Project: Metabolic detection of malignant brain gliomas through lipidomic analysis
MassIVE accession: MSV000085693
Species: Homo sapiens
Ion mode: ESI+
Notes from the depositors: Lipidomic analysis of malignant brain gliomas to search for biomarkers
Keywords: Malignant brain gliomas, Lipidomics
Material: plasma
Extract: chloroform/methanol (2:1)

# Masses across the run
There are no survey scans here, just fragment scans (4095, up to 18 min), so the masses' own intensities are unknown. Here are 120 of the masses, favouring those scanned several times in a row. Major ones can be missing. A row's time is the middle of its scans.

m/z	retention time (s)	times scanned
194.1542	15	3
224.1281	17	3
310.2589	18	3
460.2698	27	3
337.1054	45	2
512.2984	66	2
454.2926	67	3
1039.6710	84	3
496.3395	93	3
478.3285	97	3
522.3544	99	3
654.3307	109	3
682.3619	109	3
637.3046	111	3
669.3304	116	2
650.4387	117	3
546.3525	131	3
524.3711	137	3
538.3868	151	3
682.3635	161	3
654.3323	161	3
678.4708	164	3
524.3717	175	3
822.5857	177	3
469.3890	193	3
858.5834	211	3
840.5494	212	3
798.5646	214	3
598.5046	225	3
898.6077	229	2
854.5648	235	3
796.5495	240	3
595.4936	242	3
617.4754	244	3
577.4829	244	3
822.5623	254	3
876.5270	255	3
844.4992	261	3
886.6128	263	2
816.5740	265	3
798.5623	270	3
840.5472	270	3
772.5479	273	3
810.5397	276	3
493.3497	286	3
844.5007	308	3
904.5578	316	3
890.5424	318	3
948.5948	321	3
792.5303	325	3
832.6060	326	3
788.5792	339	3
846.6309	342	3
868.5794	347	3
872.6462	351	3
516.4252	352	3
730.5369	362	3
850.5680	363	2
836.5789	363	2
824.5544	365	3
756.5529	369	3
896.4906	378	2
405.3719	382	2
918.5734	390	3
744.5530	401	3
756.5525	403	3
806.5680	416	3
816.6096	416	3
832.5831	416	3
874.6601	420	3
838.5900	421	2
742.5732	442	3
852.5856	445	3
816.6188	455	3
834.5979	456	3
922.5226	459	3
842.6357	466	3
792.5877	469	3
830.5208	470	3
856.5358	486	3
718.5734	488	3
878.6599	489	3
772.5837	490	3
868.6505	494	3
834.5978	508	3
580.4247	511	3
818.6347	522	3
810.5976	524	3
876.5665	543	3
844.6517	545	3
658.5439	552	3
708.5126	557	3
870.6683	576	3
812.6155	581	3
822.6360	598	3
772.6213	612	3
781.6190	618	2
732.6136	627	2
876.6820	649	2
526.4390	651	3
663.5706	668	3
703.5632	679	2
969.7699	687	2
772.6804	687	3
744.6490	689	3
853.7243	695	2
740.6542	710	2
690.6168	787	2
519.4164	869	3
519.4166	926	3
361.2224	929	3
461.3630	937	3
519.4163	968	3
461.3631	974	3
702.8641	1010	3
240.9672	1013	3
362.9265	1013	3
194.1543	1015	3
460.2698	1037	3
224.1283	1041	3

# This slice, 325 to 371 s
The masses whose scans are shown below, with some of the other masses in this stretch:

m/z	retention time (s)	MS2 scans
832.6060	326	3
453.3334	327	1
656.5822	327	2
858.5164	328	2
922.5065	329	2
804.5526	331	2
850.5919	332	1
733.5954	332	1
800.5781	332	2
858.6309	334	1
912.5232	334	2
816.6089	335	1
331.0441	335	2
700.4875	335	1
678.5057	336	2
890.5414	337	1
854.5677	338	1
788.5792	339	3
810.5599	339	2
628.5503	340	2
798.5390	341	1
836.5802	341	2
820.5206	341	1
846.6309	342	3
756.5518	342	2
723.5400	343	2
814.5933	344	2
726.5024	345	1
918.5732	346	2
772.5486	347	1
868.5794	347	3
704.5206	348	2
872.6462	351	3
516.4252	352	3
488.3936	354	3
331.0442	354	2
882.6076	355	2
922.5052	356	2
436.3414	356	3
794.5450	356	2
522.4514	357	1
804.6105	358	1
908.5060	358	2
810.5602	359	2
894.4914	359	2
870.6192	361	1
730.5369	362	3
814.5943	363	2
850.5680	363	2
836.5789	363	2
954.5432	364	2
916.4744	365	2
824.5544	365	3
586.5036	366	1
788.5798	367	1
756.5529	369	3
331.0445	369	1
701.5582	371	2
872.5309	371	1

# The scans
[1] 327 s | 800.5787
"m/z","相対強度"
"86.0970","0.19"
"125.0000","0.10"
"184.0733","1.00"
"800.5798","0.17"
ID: Best ion formula, uncertain: C44H83NO9P+. Estimated probability 0.88. Likely class: Glycerophospholipids.
Annotated peaks:
  m/z 86.0970 C5H12N+
  m/z 125.0000 C2H6O4P+
  m/z 800.5798 C44H83NO9P+ (precursor)

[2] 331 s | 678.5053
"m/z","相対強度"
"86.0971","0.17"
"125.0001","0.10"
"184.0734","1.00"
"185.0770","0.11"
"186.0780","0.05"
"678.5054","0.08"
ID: phosphatidylcholine; PC 28:0; C36H72NO8P; [M+H]+.
Annotated peaks:
  m/z 86.0971 C5H12N+
  m/z 125.0001 C2H6O4P+
  m/z 678.5054 C36H73NO8P+ (precursor)

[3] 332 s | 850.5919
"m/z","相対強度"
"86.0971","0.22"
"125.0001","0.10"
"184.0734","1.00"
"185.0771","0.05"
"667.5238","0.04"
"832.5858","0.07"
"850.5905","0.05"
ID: A weak lead: PC 40:6;O, C48H84NO9P, [M+H]+. Estimated probability 0.68.
Annotated peaks:
  m/z 86.0971 C5H12N+
  m/z 125.0001 C2H6O4P+
  m/z 667.5238 C43H72O3P+
  m/z 832.5858 C48H83NO8P+ (H2O lost)
  m/z 850.5905 C48H85NO9P+ (precursor)

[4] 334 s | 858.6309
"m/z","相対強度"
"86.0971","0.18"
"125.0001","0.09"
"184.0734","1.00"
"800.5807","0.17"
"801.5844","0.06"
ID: Precursor ion composition C51H89NO7P+; no structure assigned.
Annotated peaks:
  m/z 86.0971 C5H12N+
  m/z 125.0001 C2H6O4P+

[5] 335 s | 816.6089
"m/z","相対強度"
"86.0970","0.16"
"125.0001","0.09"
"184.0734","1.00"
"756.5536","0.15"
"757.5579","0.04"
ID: Best ion formula, uncertain: C45H87NO9P+.
Annotated peaks:
  m/z 86.0970 C5H12N+
  m/z 125.0001 C2H6O4P+
  m/z 756.5536 C42H79NO8P+ (C3H8O lost)

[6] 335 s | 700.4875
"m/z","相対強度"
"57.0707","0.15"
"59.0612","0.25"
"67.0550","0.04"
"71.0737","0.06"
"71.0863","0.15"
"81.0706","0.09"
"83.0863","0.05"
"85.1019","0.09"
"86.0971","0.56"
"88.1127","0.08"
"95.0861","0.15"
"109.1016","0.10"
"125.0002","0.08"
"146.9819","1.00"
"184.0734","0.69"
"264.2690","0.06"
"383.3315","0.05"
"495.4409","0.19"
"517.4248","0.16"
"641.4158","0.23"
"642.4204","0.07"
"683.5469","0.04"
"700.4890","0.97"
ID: Appears at about the same time as scan 2, and together they fit one molecule, C36H72NO8P, as [M+H]+ there and [M+Na]+ here. [M+Na]+ of PC 28:0, C36H72NO8P. Estimated probability 0.91.
Annotated peaks:
  m/z 57.0707 C4H9+
  m/z 67.0550 C5H7+
  m/z 71.0863 C5H11+
  m/z 81.0706 C6H9+
  m/z 83.0863 C6H11+
  m/z 85.1019 C6H13+
  m/z 86.0971 C5H12N+
  m/z 88.1127 C5H14N+
  m/z 95.0861 C7H11+
  m/z 109.1016 C8H13+
  m/z 146.9819 C2H5NaO4P+
  m/z 264.2690 C18H34N+
  m/z 641.4158 C33H63NaO8P+ (C3H9N lost)
  m/z 700.4890 C36H72NNaO8P+ (precursor)

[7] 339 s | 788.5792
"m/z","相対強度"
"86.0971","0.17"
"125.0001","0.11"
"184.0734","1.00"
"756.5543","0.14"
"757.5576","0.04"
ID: Best ion formula, uncertain: C43H83NO9P+.
Annotated peaks:
  m/z 86.0971 C5H12N+
  m/z 125.0001 C2H6O4P+
  m/z 756.5543 C42H79NO8P+ (CH4O lost)

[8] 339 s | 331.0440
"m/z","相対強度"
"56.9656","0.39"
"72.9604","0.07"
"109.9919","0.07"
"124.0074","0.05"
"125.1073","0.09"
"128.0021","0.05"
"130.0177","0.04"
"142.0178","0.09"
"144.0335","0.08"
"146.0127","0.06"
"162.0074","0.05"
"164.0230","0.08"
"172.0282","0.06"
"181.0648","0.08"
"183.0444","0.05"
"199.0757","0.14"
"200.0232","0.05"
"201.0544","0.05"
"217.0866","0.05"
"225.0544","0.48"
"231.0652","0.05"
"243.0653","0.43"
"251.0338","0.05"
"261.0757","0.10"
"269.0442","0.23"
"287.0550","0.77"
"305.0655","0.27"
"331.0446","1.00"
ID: Precursor loses CO2 to 287.0550. Fragments with one fitting formula: 125.1073 C7H13N2+. Formula candidates: C11H12ClN4O6+ 0.09. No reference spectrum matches.

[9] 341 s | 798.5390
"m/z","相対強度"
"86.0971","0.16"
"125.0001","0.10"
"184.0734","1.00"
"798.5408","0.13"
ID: A weak lead: PC 34:1, C42H82NO8P, [M+K]+. This ion alone may not settle the call. Estimated probability 0.59.
Annotated peaks:
  m/z 86.0971 C5H12N+
  m/z 798.5408 C42H82KNO8P+ (precursor)

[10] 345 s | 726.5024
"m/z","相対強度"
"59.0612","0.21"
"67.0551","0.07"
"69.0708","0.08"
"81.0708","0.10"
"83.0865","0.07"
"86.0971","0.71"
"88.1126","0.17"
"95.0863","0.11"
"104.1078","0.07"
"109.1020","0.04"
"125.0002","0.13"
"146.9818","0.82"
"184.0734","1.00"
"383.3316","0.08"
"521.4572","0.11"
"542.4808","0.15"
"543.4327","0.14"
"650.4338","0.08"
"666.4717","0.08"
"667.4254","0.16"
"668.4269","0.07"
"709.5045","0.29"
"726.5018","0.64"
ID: Fragments with one fitting formula: 104.1078 C5H14NO+, 95.0863 C7H11+, 88.1126 C5H14N+, 86.0971 C5H12N+, 83.0865 C6H11+, 81.0708 C6H9+, 69.0708 C5H9+, 67.0551 C5H7+, 59.0612 C2H7N2+. No confident formula. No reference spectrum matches. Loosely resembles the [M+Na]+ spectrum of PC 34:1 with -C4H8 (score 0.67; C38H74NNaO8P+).

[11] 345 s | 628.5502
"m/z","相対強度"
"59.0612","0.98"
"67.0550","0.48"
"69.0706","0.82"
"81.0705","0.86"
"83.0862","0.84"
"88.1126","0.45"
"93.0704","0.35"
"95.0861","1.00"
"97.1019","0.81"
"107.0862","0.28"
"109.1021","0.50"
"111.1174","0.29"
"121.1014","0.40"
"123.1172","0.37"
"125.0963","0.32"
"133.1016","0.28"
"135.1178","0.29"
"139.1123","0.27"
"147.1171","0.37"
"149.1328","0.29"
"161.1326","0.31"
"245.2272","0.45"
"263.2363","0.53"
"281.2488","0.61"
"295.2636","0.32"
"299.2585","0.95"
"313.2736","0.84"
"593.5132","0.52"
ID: Ion formula C37H74NO6+; adduct and structure open. Estimated probability 0.92.
Annotated peaks:
  m/z 67.0550 C5H7+
  m/z 69.0706 C5H9+
  m/z 81.0705 C6H9+
  m/z 83.0862 C6H11+
  m/z 93.0704 C7H9+
  m/z 95.0861 C7H11+
  m/z 97.1019 C7H13+
  m/z 107.0862 C8H11+
  m/z 109.1021 C8H13+
  m/z 111.1174 C8H15+
  m/z 121.1014 C9H13+
  m/z 123.1172 C9H15+
  m/z 125.0963 C8H13O+
  m/z 133.1016 C10H13+
  m/z 135.1178 C10H15+
  m/z 139.1123 C9H15O+
  m/z 147.1171 C11H15+
  m/z 149.1328 C11H17+
  m/z 161.1326 C12H17+
  m/z 245.2272 C18H29+
  m/z 281.2488 C18H33O2+
  m/z 295.2636 C19H35O2+
  m/z 299.2585 C18H35O3+
  m/z 313.2736 C19H37O3+
  m/z 593.5132 C37H69O5+ (H2O + NH3 lost)

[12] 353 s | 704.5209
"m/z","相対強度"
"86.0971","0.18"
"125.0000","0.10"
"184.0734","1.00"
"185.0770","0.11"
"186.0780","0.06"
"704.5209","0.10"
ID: Lipid: PC 30:1 (C38H74NO8P, [M+H]+).
Annotated peaks:
  m/z 86.0971 C5H12N+
  m/z 125.0000 C2H6O4P+
  m/z 704.5209 C38H75NO8P+ (precursor)

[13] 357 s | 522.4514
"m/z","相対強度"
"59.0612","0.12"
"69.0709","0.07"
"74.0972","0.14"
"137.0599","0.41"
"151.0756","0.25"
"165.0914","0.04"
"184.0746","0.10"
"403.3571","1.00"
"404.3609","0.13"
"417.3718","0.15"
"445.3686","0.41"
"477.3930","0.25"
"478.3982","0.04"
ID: C32H60NO4+; most likely C32H56O4 as [M+NH4]+. No structure assigned. Estimated probability 0.91.
Annotated peaks:
  m/z 69.0709 C5H9+
  m/z 137.0599 C8H9O2+
  m/z 151.0756 C9H11O2+
  m/z 165.0914 C10H13O2+
  m/z 403.3571 C27H47O2+
  m/z 445.3686 C29H49O3+
  m/z 477.3930 C30H53O4+ (C2H7N lost)

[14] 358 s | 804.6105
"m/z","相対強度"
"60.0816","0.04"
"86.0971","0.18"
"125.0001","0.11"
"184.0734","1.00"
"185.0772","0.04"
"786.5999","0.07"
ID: C44H87NO9P+; most likely C44H86NO9P as [M+H]+. No structure assigned. Estimated probability 0.74. Likely class: Glycerophospholipids.
Annotated peaks:
  m/z 60.0816 C3H10N+
  m/z 86.0971 C5H12N+
  m/z 125.0001 C2H6O4P+
  m/z 786.5999 C44H85NO8P+ (H2O lost)

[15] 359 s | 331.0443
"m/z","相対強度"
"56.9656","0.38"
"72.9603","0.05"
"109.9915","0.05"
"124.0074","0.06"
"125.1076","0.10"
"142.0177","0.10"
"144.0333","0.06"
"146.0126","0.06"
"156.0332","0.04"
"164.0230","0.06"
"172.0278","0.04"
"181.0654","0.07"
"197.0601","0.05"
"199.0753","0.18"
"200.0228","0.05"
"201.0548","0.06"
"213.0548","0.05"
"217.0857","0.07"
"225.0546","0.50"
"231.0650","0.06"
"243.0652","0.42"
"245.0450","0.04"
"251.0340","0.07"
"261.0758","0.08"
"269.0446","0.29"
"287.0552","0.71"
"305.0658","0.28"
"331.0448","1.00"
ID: Precursor loses CO2 to 287.0552. Fragments with one fitting formula: 125.1076 C7H13N2+. No confident formula. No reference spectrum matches.

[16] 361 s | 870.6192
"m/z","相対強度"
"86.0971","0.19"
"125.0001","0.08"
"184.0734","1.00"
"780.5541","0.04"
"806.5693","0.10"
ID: Likely the lipid PC 40:4;O2 (C48H88NO10P, [M+H]+). Estimated probability 0.89.
Annotated peaks:
  m/z 86.0971 C5H12N+
  m/z 125.0001 C2H6O4P+
  m/z 780.5541 C44H79NO8P+ (C4H10O2 lost)
  m/z 806.5693 C46H81NO8P+

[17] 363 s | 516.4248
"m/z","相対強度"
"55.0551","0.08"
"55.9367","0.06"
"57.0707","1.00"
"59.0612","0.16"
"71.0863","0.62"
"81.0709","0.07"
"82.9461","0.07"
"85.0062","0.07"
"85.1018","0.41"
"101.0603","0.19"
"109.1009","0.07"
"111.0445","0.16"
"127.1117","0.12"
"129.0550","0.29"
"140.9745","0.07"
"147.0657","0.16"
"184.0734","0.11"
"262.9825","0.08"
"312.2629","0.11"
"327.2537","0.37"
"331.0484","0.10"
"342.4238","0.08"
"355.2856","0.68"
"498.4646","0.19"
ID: C29H58NO6+; most likely C29H54O6 as [M+NH4]+. No structure assigned. Estimated probability 0.94.
Annotated peaks:
  m/z 55.0551 C4H7+
  m/z 57.0707 C4H9+
  m/z 71.0863 C5H11+
  m/z 81.0709 C6H9+
  m/z 85.1018 C6H13+
  m/z 101.0603 C5H9O2+
  m/z 109.1009 C8H13+
  m/z 111.0445 C6H7O2+
  m/z 127.1117 C8H15O+
  m/z 129.0550 C6H9O3+
  m/z 147.0657 C6H11O4+
  m/z 327.2537 C19H35O4+
  m/z 355.2856 C21H39O4+

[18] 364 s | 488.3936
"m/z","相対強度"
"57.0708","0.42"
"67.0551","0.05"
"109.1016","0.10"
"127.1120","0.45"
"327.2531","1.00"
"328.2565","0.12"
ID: Best ion formula, uncertain: C27H54NO6+.
Annotated peaks:
  m/z 57.0708 C4H9+
  m/z 67.0551 C5H7+
  m/z 109.1016 C8H13+
  m/z 127.1120 C8H15O+
  m/z 327.2531 C19H35O4+

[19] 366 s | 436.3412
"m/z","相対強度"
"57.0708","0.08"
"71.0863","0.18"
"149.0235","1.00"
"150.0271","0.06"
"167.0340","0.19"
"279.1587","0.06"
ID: C26H46NO4+; most likely C26H42O4 as [M+NH4]+. No structure assigned. Estimated probability 0.93. Likely class: Benzene and substituted derivatives.
Annotated peaks:
  m/z 57.0708 C4H9+
  m/z 71.0863 C5H11+
  m/z 149.0235 C8H5O3+
  m/z 167.0340 C8H7O4+
  m/z 279.1587 C16H23O4+
Candidates for C26H42O4 [M+NH4]+, with the chance of each:
  Dinonyl phthalate, CCCCCCCCCOC(=O)c1ccccc1C(=O)OCCCCCCCCC, p=11%
  Octyl decyl phthalate, CCCCCCCCCCOC(=O)c1ccccc1C(=O)OCCCCCCCC, p=5%
  1-O-heptyl 2-O-undecyl benzene-1,2-dicarboxylate, CCCCCCCCCCCOC(=O)c1ccccc1C(=O)OCCCCCCC, p=4%
  bis(2-ethylheptyl) benzene-1,2-dicarboxylate, CCCCCC(CC)COC(=O)c1ccccc1C(=O)OCC(CC)CCCCC, p=3%
  not listed, p=77%

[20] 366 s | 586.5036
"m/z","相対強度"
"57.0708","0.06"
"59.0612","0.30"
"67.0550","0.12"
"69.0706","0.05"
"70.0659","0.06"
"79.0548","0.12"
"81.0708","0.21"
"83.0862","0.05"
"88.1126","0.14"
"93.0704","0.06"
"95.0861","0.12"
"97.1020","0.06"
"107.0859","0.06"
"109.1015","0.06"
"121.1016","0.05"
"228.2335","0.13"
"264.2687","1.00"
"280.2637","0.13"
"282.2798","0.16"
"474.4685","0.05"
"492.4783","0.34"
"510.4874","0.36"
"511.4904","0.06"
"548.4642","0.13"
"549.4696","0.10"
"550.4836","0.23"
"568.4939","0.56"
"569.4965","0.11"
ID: C34H68NO6+; most likely C34H67NO6 as [M+H]+. No structure assigned. Estimated probability 0.91.
Annotated peaks:
  m/z 57.0708 C4H9+
  m/z 67.0550 C5H7+
  m/z 69.0706 C5H9+
  m/z 70.0659 C4H8N+
  m/z 79.0548 C6H7+
  m/z 81.0708 C6H9+
  m/z 83.0862 C6H11+
  m/z 88.1126 C5H14N+
  m/z 93.0704 C7H9+
  m/z 95.0861 C7H11+
  m/z 97.1020 C7H13+
  m/z 107.0859 C8H11+
  m/z 109.1015 C8H13+
  m/z 121.1016 C9H13+
  m/z 228.2335 C14H30NO+
  m/z 264.2687 C18H34N+
  m/z 280.2637 C18H34NO+
  m/z 282.2798 C18H36NO+
  m/z 474.4685 C32H60NO+
  m/z 492.4783 C32H62NO2+ (C2H6O4 lost)
  m/z 510.4874 C32H64NO3+ (C2H4O3 lost)
  m/z 550.4836 C34H64NO4+ (2 H2O lost)
  m/z 568.4939 C34H66NO5+ (H2O lost)

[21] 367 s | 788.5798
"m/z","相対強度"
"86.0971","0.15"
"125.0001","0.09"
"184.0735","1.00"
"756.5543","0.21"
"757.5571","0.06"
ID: Best ion formula, uncertain: C43H83NO9P+.
Annotated peaks:
  m/z 86.0971 C5H12N+
  m/z 125.0001 C2H6O4P+
  m/z 756.5543 C42H79NO8P+ (CH4O lost)

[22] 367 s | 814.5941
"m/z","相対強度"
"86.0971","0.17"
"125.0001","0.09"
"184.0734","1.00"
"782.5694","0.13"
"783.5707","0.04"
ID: Precursor loses CH4O to 782.5694. Fragments with one fitting formula: 86.0971 C5H12N+. No confident formula. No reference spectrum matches.

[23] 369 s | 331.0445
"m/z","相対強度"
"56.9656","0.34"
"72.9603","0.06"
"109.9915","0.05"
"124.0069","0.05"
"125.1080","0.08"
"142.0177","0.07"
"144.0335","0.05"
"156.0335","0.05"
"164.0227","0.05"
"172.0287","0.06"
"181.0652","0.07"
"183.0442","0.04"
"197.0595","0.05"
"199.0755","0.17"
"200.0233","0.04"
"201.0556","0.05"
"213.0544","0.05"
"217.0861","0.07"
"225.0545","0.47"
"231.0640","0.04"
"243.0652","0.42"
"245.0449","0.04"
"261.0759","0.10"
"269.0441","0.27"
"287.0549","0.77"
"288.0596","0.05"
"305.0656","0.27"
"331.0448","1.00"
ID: Precursor loses CO2 to 287.0549. Fragments with one fitting formula: 125.1080 C7H13N2+. No confident formula. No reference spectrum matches.

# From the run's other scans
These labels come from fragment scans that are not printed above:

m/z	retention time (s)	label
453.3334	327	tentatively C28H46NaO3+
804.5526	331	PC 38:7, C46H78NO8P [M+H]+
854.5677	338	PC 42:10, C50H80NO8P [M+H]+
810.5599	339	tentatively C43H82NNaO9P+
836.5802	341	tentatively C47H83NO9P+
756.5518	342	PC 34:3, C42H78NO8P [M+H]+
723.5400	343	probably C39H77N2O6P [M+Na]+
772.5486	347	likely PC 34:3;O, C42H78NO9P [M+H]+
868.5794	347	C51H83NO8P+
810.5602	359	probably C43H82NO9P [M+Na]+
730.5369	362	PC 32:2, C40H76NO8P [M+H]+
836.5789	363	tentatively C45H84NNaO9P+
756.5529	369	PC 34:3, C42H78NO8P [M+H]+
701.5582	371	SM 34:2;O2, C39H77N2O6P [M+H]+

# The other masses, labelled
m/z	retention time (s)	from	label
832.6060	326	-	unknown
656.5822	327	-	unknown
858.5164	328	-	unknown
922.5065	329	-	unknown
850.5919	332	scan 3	tentatively PC 40:6;O, C48H84NO9P [M+H]+
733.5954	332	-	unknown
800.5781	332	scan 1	tentatively C44H83NO9P+
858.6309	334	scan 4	C51H89NO7P+
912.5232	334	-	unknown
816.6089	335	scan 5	tentatively C45H87NO9P+
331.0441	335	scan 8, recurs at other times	unknown (perhaps background, or a peak's tail)
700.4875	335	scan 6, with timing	probably [M+Na]+ of the molecule that gives 678.5057 (PC 28:0)
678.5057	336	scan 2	PC 28:0, C36H72NO8P [M+H]+
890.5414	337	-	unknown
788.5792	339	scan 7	tentatively C43H83NO9P+
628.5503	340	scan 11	C37H74NO6+
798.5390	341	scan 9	tentatively PC 34:1, C42H82NO8P [M+K]+
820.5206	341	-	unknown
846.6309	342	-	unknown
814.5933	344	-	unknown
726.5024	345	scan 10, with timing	probably [M+Na]+ of the molecule that gives 704.5206 (PC 30:1)
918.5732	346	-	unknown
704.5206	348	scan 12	PC 30:1, C38H74NO8P [M+H]+
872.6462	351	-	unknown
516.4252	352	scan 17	probably C29H54O6 [M+NH4]+
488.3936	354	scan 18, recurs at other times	tentatively C27H54NO6+ (perhaps background, or a peak's tail)
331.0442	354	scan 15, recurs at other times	unknown (perhaps background, or a peak's tail)
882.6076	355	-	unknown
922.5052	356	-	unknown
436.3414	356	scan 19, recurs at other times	probably C26H42O4 [M+NH4]+ (perhaps background, or a peak's tail)
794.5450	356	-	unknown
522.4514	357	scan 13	probably C32H56O4 [M+NH4]+
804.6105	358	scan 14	probably C44H86NO9P [M+H]+
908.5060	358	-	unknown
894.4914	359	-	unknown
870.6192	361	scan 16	likely PC 40:4;O2, C48H88NO10P [M+H]+
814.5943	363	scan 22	unknown
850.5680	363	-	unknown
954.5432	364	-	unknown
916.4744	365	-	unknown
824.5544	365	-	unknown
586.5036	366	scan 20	probably C34H67NO6 [M+H]+
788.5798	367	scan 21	tentatively C43H83NO9P+
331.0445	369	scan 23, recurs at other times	unknown (perhaps background, or a peak's tail)
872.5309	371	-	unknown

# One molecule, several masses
- At 336 s, 2 masses probably come from one molecule, PC 28:0 (C36H72NO8P): 678.5057 [M+H]+ and 700.4875 [M+Na]+.
- At 348 s, 2 masses probably come from one molecule, PC 30:1 (C38H74NO8P): 704.5206 [M+H]+ and 726.5024 [M+Na]+.